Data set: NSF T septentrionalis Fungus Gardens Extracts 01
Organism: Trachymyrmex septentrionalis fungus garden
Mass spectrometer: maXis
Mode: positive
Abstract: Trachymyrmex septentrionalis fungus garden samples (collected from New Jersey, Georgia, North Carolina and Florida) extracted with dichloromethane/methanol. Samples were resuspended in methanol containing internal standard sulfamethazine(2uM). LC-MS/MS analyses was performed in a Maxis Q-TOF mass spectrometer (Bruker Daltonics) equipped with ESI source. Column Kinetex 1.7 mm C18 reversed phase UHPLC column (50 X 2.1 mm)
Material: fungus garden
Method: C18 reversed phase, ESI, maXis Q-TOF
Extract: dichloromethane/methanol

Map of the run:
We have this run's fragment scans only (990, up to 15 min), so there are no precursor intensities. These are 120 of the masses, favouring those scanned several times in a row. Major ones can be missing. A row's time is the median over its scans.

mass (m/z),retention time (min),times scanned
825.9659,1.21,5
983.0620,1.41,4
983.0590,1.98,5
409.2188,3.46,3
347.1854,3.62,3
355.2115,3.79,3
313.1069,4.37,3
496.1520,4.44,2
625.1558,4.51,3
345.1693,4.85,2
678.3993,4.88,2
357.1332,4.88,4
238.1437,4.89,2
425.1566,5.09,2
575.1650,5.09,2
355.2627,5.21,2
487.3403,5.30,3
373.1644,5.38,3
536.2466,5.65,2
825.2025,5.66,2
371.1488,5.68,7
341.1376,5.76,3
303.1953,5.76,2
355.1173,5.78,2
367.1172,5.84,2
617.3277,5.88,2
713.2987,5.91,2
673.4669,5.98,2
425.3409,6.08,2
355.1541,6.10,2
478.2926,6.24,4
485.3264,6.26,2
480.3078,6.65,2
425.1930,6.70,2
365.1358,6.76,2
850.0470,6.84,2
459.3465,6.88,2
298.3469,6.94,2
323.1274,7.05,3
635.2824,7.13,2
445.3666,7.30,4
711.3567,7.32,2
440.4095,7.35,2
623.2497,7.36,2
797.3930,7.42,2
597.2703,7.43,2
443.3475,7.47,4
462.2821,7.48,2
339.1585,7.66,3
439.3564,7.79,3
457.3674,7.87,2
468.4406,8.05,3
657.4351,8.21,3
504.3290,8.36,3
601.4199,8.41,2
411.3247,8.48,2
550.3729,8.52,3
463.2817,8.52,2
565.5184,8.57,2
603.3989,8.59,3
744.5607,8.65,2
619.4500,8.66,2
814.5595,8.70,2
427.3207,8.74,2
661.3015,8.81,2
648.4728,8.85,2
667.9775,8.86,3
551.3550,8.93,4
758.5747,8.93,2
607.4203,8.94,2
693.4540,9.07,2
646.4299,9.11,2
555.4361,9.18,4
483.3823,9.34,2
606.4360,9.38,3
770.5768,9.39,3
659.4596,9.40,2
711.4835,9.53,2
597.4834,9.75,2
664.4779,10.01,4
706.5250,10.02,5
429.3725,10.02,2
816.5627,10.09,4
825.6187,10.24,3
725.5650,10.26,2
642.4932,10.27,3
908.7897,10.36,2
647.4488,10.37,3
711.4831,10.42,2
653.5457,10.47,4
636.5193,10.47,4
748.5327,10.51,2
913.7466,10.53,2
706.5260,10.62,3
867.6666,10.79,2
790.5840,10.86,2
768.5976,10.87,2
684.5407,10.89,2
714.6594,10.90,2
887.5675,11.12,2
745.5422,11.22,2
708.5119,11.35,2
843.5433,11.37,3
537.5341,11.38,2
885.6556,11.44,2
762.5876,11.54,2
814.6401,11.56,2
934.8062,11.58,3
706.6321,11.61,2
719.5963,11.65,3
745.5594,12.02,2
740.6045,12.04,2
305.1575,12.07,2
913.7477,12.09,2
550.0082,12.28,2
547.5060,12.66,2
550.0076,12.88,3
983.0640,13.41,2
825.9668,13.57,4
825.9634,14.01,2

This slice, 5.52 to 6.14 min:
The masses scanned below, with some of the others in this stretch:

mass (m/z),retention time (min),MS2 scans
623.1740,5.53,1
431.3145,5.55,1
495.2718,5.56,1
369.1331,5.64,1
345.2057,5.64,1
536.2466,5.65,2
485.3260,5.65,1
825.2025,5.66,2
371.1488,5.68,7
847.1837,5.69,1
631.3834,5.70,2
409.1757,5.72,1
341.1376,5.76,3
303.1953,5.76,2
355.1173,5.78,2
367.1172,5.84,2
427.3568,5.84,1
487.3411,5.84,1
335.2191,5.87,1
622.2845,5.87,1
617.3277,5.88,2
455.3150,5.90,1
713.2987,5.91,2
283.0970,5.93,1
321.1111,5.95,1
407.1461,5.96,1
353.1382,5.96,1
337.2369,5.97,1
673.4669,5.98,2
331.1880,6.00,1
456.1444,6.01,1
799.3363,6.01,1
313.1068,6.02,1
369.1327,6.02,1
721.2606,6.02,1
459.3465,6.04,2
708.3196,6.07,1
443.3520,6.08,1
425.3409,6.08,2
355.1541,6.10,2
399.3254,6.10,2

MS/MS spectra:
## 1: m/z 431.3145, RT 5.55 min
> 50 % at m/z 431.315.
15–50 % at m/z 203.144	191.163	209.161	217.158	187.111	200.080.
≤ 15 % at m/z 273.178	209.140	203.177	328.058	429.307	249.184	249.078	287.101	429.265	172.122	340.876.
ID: Ion formula probably C27H43O4+.

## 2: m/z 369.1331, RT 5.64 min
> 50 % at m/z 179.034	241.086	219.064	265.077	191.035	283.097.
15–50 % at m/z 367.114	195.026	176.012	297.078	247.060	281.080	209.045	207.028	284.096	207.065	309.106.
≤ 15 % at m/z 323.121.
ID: Ion formula probably C21H21O6+. Estimated probability 0.86.
Peak formulas, by exact mass: 283.097 C17H15O4+ loss of C4H6O2; 281.080 C17H13O4+ loss of C4H8O2; 247.060 C13H11O5+ loss of C8H10O; 241.086 C15H13O3+ loss of C6H8O3; 219.064 C12H11O4+ loss of C9H10O2; 209.045 C10H9O5+ loss of C11H12O; 207.065 C11H11O4+ loss of C10H10O2; 207.028 C10H7O5+ loss of C11H14O; 191.035 C10H7O4+ loss of C11H14O2; 179.034 C9H7O4+ loss of C12H14O2

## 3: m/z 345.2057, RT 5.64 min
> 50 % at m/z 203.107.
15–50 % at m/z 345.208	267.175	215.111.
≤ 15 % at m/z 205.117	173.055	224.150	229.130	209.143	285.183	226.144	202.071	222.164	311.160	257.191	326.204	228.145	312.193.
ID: Ion formula C21H29O4+; adduct and structure open. Estimated probability 0.97.
Peak formulas, by exact mass: 345.208 C21H29O4+ precursor; 285.183 C19H25O2+ loss of C2H4O2; 267.175 C19H23O+ loss of C2H6O3; 257.191 C18H25O+ loss of C3H4O3; 203.107 C13H15O2+ loss of C8H14O2

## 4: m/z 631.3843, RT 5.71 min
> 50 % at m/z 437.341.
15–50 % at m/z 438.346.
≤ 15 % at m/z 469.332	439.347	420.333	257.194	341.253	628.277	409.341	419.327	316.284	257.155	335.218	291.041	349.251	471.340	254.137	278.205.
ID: Ion formula C36H55O9+; adduct and structure open. Estimated probability 0.93.
Peak formulas, by exact mass: 469.332 C30H45O4+ loss of C6H10O5; 437.341 C30H45O2+ loss of C6H10O7; 349.251 C25H33O+

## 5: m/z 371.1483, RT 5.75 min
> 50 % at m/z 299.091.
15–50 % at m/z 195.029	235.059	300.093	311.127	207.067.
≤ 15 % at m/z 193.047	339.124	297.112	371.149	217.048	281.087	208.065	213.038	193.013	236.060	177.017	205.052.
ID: C21H23O6+; most likely C21H22O6 as [M+H]+. No structure assigned. Estimated probability 0.83.
Peak formulas, by exact mass: 371.149 C21H23O6+ precursor; 339.124 C20H19O5+ loss of CH4O; 311.127 C19H19O4+ loss of C2H4O2; 299.091 C17H15O5+ loss of C4H8O; 297.112 C18H17O4+ loss of C3H6O2; 235.059 C12H11O5+ loss of C9H12O; 217.048 C12H9O4+ loss of C9H14O2; 195.029 C9H7O5+ loss of C12H16O

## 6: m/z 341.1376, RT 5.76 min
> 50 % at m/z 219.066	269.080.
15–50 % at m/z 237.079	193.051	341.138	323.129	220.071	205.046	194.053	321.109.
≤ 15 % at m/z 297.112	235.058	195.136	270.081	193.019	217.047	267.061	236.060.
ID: C20H21O5+; most likely C20H20O5 as [M+H]+. No structure assigned.

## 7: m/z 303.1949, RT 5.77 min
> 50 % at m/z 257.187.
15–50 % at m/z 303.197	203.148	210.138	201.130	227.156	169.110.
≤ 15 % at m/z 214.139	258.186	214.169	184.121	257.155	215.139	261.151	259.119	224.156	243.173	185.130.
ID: Ion formula probably C19H27O3+.

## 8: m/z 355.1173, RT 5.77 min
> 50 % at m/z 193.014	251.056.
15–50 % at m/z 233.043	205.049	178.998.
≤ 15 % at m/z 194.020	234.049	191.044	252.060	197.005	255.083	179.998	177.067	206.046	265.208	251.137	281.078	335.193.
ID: Ion formula probably C20H19O6+. A better scan would help confirm this. Estimated probability 0.80.
Peak formulas, by exact mass: 251.056 C12H11O6+ loss of C8H8; 205.049 C11H9O4+ loss of C9H10O2; 194.020 C9H6O5+•; 193.014 C9H5O5+ loss of C11H14O

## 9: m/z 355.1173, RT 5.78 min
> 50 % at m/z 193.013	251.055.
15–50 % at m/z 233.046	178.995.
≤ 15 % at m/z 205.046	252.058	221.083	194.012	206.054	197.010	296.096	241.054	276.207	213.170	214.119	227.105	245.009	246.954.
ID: Ion formula probably C20H19O6+. Estimated probability 0.81.
Peak formulas, by exact mass: 251.055 C12H11O6+ loss of C8H8; 193.013 C9H5O5+ loss of C11H14O

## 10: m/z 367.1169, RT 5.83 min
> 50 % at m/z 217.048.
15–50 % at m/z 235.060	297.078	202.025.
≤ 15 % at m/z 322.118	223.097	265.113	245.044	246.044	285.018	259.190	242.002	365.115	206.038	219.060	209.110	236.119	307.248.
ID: Ion formula probably C21H19O6+. Estimated probability 0.80.
Peak formulas, by exact mass: 322.118 C20H18O4+•; 245.044 C13H9O5+ loss of C8H10O; 235.060 C12H11O5+ loss of C9H8O; 217.048 C12H9O4+ loss of C9H10O2

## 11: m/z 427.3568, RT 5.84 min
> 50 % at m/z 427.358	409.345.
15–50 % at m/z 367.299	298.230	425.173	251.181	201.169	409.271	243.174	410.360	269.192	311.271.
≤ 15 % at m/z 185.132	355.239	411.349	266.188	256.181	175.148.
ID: Ion formula C29H47O2+; adduct and structure open.

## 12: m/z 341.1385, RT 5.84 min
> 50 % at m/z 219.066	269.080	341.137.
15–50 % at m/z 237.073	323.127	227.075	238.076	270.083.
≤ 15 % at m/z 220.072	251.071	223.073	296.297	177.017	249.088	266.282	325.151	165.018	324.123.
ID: C20H21O5+; most likely C20H20O5 as [M+H]+. No structure assigned. Estimated probability 0.77.
Peak formulas, by exact mass: 341.137 C20H21O5+ precursor; 323.127 C20H19O4+ loss of H2O; 269.080 C16H13O4+ loss of C4H8O; 251.071 C16H11O3+ loss of C4H10O2; 219.066 C12H11O4+ loss of C8H10O; 165.018 C8H5O4+ loss of C12H16O
Possible structures for C20H20O5 [M+H]+ (probability): 5,7-Dihydroxy-8-C-(4-hydroxy-3-methyl-2-butenyl)flavanone, CC(=CCc1c(O)cc(O)c2c1OC(c1ccccc1)CC2=O)CO (0.18); CC1(C)Oc2cc(O)c(C(=O)C=Cc3ccccc3)c(O)c2CC1O (0.06); not listed (0.76)

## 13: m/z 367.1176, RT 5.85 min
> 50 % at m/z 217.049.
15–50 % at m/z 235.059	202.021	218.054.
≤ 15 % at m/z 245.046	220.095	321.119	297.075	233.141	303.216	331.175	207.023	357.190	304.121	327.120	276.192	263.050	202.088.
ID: Ion formula probably C21H19O6+. Estimated probability 0.59.
Peak formulas, by exact mass: 297.075 C17H13O5+ loss of C4H6O; 235.059 C12H11O5+ loss of C9H8O; 217.049 C12H9O4+ loss of C9H10O2

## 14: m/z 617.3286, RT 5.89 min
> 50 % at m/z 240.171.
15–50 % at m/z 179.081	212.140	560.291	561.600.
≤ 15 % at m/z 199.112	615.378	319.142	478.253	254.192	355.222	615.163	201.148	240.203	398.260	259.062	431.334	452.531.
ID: Ion formula probably C29H49N2O12+. This ion alone may not settle the call. Estimated probability 0.59.
Peak formulas, by exact mass: 478.253 C21H38N2O10+•; 355.222 C18H31N2O5+; 319.142 C17H21NO5+•; 259.062 C17H9NO2+•; 201.148 C11H21O3+; 199.112 C14H15O+; 179.081 C9H11N2O2+

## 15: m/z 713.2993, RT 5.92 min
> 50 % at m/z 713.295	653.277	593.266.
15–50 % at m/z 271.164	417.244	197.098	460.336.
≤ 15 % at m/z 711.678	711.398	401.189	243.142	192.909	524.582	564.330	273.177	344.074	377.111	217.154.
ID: Ion formula probably C32H50NaO16+. A better scan would help confirm this.

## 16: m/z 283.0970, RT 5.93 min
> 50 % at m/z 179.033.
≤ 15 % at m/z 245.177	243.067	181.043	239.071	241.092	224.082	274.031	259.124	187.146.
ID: Ion formula probably C17H15O4+. May be an in-source fragment. Estimated probability 0.57.
Peak formulas, by exact mass: 239.071 C15H11O3+ loss of C2H4O; 179.033 C9H7O4+ loss of C8H8

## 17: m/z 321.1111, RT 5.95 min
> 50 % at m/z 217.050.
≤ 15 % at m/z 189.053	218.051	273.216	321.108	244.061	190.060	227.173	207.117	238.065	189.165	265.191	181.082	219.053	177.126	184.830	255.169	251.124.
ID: Ion formula probably C20H17O4+. Estimated probability 0.68.
Peak formulas, by exact mass: 217.050 C12H9O4+ loss of C8H8; 207.117 C16H15+ loss of C4H2O4

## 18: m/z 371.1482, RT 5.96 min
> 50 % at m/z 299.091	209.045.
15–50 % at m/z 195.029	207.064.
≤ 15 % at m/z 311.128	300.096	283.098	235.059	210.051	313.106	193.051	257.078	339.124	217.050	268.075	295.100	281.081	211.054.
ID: Ion formula probably C21H23O6+. Estimated probability 0.81.
Peak formulas, by exact mass: 313.106 C18H17O5+ loss of C3H6O; 311.128 C19H19O4+ loss of C2H4O2; 299.091 C17H15O5+ loss of C4H8O; 281.081 C17H13O4+ loss of C4H10O2; 217.050 C12H9O4+ loss of C9H14O2; 209.045 C10H9O5+ loss of C11H14O; 195.029 C9H7O5+ loss of C12H16O

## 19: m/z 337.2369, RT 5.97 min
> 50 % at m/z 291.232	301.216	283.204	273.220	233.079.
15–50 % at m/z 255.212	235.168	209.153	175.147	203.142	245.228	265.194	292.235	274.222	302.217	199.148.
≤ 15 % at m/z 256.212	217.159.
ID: Ion formula C20H33O4+; adduct and structure open. Estimated probability 1.00.
Peak formulas, by exact mass: 301.216 C20H29O2+ loss of 2 H2O; 291.232 C19H31O2+ loss of CH2O2; 283.204 C20H27O+ loss of 3 H2O; 273.220 C19H29O+ loss of CH2O2 + H2O; 265.194 C20H25+; 255.212 C19H27+; 235.168 C15H23O2+ loss of C5H10O2; 217.159 C15H21O+ loss of C5H12O3; 209.153 C13H21O2+ loss of C7H12O2; 203.142 C14H19O+ loss of C6H14O3

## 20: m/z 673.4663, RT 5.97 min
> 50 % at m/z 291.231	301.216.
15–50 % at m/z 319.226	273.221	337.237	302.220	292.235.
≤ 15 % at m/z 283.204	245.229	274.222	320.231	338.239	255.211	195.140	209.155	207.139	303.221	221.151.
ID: Ion formula C40H65O8+; adduct and structure open. Estimated probability 0.99.
Peak formulas, by exact mass: 337.237 C20H33O4+; 319.226 C20H31O3+; 301.216 C20H29O2+; 291.231 C19H31O2+; 283.204 C20H27O+; 273.221 C19H29O+; 255.211 C19H27+

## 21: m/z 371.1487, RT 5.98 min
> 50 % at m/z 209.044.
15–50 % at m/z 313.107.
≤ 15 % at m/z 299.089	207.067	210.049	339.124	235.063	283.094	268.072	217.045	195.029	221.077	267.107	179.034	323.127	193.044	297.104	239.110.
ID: Ion formula probably C21H23O6+. Estimated probability 0.87.
Peak formulas, by exact mass: 339.124 C20H19O5+ loss of CH4O; 313.107 C18H17O5+ loss of C3H6O; 209.044 C10H9O5+ loss of C11H14O

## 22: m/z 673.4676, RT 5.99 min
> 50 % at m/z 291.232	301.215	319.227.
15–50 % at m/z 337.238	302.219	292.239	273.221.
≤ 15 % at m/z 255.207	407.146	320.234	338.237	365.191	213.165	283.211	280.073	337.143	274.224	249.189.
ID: Ion formula C40H65O8+; adduct and structure open. Estimated probability 0.99.
Peak formulas, by exact mass: 365.191 C27H25O+; 337.238 C20H33O4+; 337.143 C21H21O4+; 320.234 C20H32O3+•; 319.227 C20H31O3+; 301.215 C20H29O2+; 292.239 C19H32O2+•; 291.232 C19H31O2+; 273.221 C19H29O+

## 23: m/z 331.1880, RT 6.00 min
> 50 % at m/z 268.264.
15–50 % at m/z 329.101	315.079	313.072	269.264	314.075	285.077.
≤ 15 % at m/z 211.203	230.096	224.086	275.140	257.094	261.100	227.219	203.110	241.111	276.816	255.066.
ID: Ion formula probably C18H28NaO4+. This ion alone may not settle the call. Some main peaks are unassigned, so the spectrum may be mixed.

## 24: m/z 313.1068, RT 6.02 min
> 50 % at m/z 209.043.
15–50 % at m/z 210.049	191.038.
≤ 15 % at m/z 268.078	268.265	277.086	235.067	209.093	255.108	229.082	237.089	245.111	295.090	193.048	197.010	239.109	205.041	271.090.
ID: C18H17O5+; most likely C18H16O5 as [M+H]+. No structure assigned. Estimated probability 0.82.
Peak formulas, by exact mass: 277.086 C18H13O3+ loss of 2 H2O; 209.043 C10H9O5+ loss of C8H8

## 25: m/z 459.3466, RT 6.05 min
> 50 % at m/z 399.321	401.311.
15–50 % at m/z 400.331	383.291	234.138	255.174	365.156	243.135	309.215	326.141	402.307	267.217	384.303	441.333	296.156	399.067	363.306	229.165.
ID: Ion formula probably C29H47O4+. Some main peaks are unassigned, so the spectrum may be mixed.

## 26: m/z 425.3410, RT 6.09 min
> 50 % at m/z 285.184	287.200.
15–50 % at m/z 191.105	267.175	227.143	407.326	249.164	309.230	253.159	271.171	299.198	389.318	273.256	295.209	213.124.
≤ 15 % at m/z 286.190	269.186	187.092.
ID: Ion formula C29H45O2+; adduct and structure open.

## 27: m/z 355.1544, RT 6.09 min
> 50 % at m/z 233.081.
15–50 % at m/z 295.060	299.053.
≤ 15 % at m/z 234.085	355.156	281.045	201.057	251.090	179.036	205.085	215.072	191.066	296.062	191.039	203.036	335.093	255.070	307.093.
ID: Ion formula probably C21H23O5+. A better scan would help confirm this. Estimated probability 0.82.
Peak formulas, by exact mass: 355.156 C21H23O5+ precursor; 251.090 C13H15O5+ loss of C8H8; 233.081 C13H13O4+ loss of C8H10O; 205.085 C12H13O3+ loss of C9H10O2

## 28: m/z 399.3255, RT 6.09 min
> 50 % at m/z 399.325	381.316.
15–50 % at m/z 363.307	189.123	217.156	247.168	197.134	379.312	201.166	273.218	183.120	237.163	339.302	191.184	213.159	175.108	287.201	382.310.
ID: Ion formula C27H43O2+; adduct and structure open.

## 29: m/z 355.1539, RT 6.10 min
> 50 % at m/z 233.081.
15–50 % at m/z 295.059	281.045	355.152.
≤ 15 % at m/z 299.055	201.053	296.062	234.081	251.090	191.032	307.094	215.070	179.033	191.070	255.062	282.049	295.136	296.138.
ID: Ion formula probably C21H23O5+. A better scan would help confirm this. Estimated probability 0.82.
Peak formulas, by exact mass: 355.152 C21H23O5+ precursor; 251.090 C13H15O5+ loss of C8H8; 233.081 C13H13O4+ loss of C8H10O; 215.070 C13H11O3+ loss of C8H12O2; 191.070 C11H11O3+ loss of C10H12O2; 179.033 C9H7O4+ loss of C12H16O

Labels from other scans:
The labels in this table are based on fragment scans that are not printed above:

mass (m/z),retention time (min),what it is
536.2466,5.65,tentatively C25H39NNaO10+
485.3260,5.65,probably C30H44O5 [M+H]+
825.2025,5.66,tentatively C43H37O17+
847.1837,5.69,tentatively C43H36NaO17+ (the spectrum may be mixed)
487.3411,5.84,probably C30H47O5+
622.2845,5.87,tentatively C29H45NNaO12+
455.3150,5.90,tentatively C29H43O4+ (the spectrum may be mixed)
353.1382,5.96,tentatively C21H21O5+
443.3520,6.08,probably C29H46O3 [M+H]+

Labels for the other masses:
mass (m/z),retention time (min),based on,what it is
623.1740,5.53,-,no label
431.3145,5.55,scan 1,tentatively C27H43O4+
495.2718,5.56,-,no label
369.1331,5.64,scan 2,tentatively C21H21O6+
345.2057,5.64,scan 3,C21H29O4+
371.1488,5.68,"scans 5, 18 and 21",probably C21H22O6 [M+H]+
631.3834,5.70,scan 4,C36H55O9+
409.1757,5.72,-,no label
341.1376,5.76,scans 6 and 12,probably C20H20O5 [M+H]+
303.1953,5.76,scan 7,tentatively C19H27O3+
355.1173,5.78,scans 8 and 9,tentatively C20H19O6+
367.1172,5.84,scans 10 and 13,tentatively C21H19O6+
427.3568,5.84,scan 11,probably C29H47O2+
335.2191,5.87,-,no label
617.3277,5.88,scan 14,tentatively C29H49N2O12+
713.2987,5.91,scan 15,tentatively C32H50NaO16+
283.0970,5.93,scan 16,tentatively C17H15O4+
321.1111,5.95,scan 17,tentatively C20H17O4+
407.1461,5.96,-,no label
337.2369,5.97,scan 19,C20H33O4+
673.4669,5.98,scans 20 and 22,C40H65O8+
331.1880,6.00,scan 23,tentatively C18H28NaO4+ (the spectrum may be mixed)
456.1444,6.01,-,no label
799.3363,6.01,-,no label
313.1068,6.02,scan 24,probably C18H16O5 [M+H]+
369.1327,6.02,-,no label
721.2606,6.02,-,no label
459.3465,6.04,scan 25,tentatively C29H47O4+ (the spectrum may be mixed)
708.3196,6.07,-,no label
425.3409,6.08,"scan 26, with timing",probably [M+H-H2O]+ of the molecule that gives 443.3520 (C29H46O3)
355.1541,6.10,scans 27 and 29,tentatively C21H23O5+
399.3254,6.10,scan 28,probably C27H43O2+

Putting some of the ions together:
- At 6.08 min, 2 masses probably come from one molecule, C29H46O3: 443.3520 [M+H]+ and 425.3409 [M+H-H2O]+.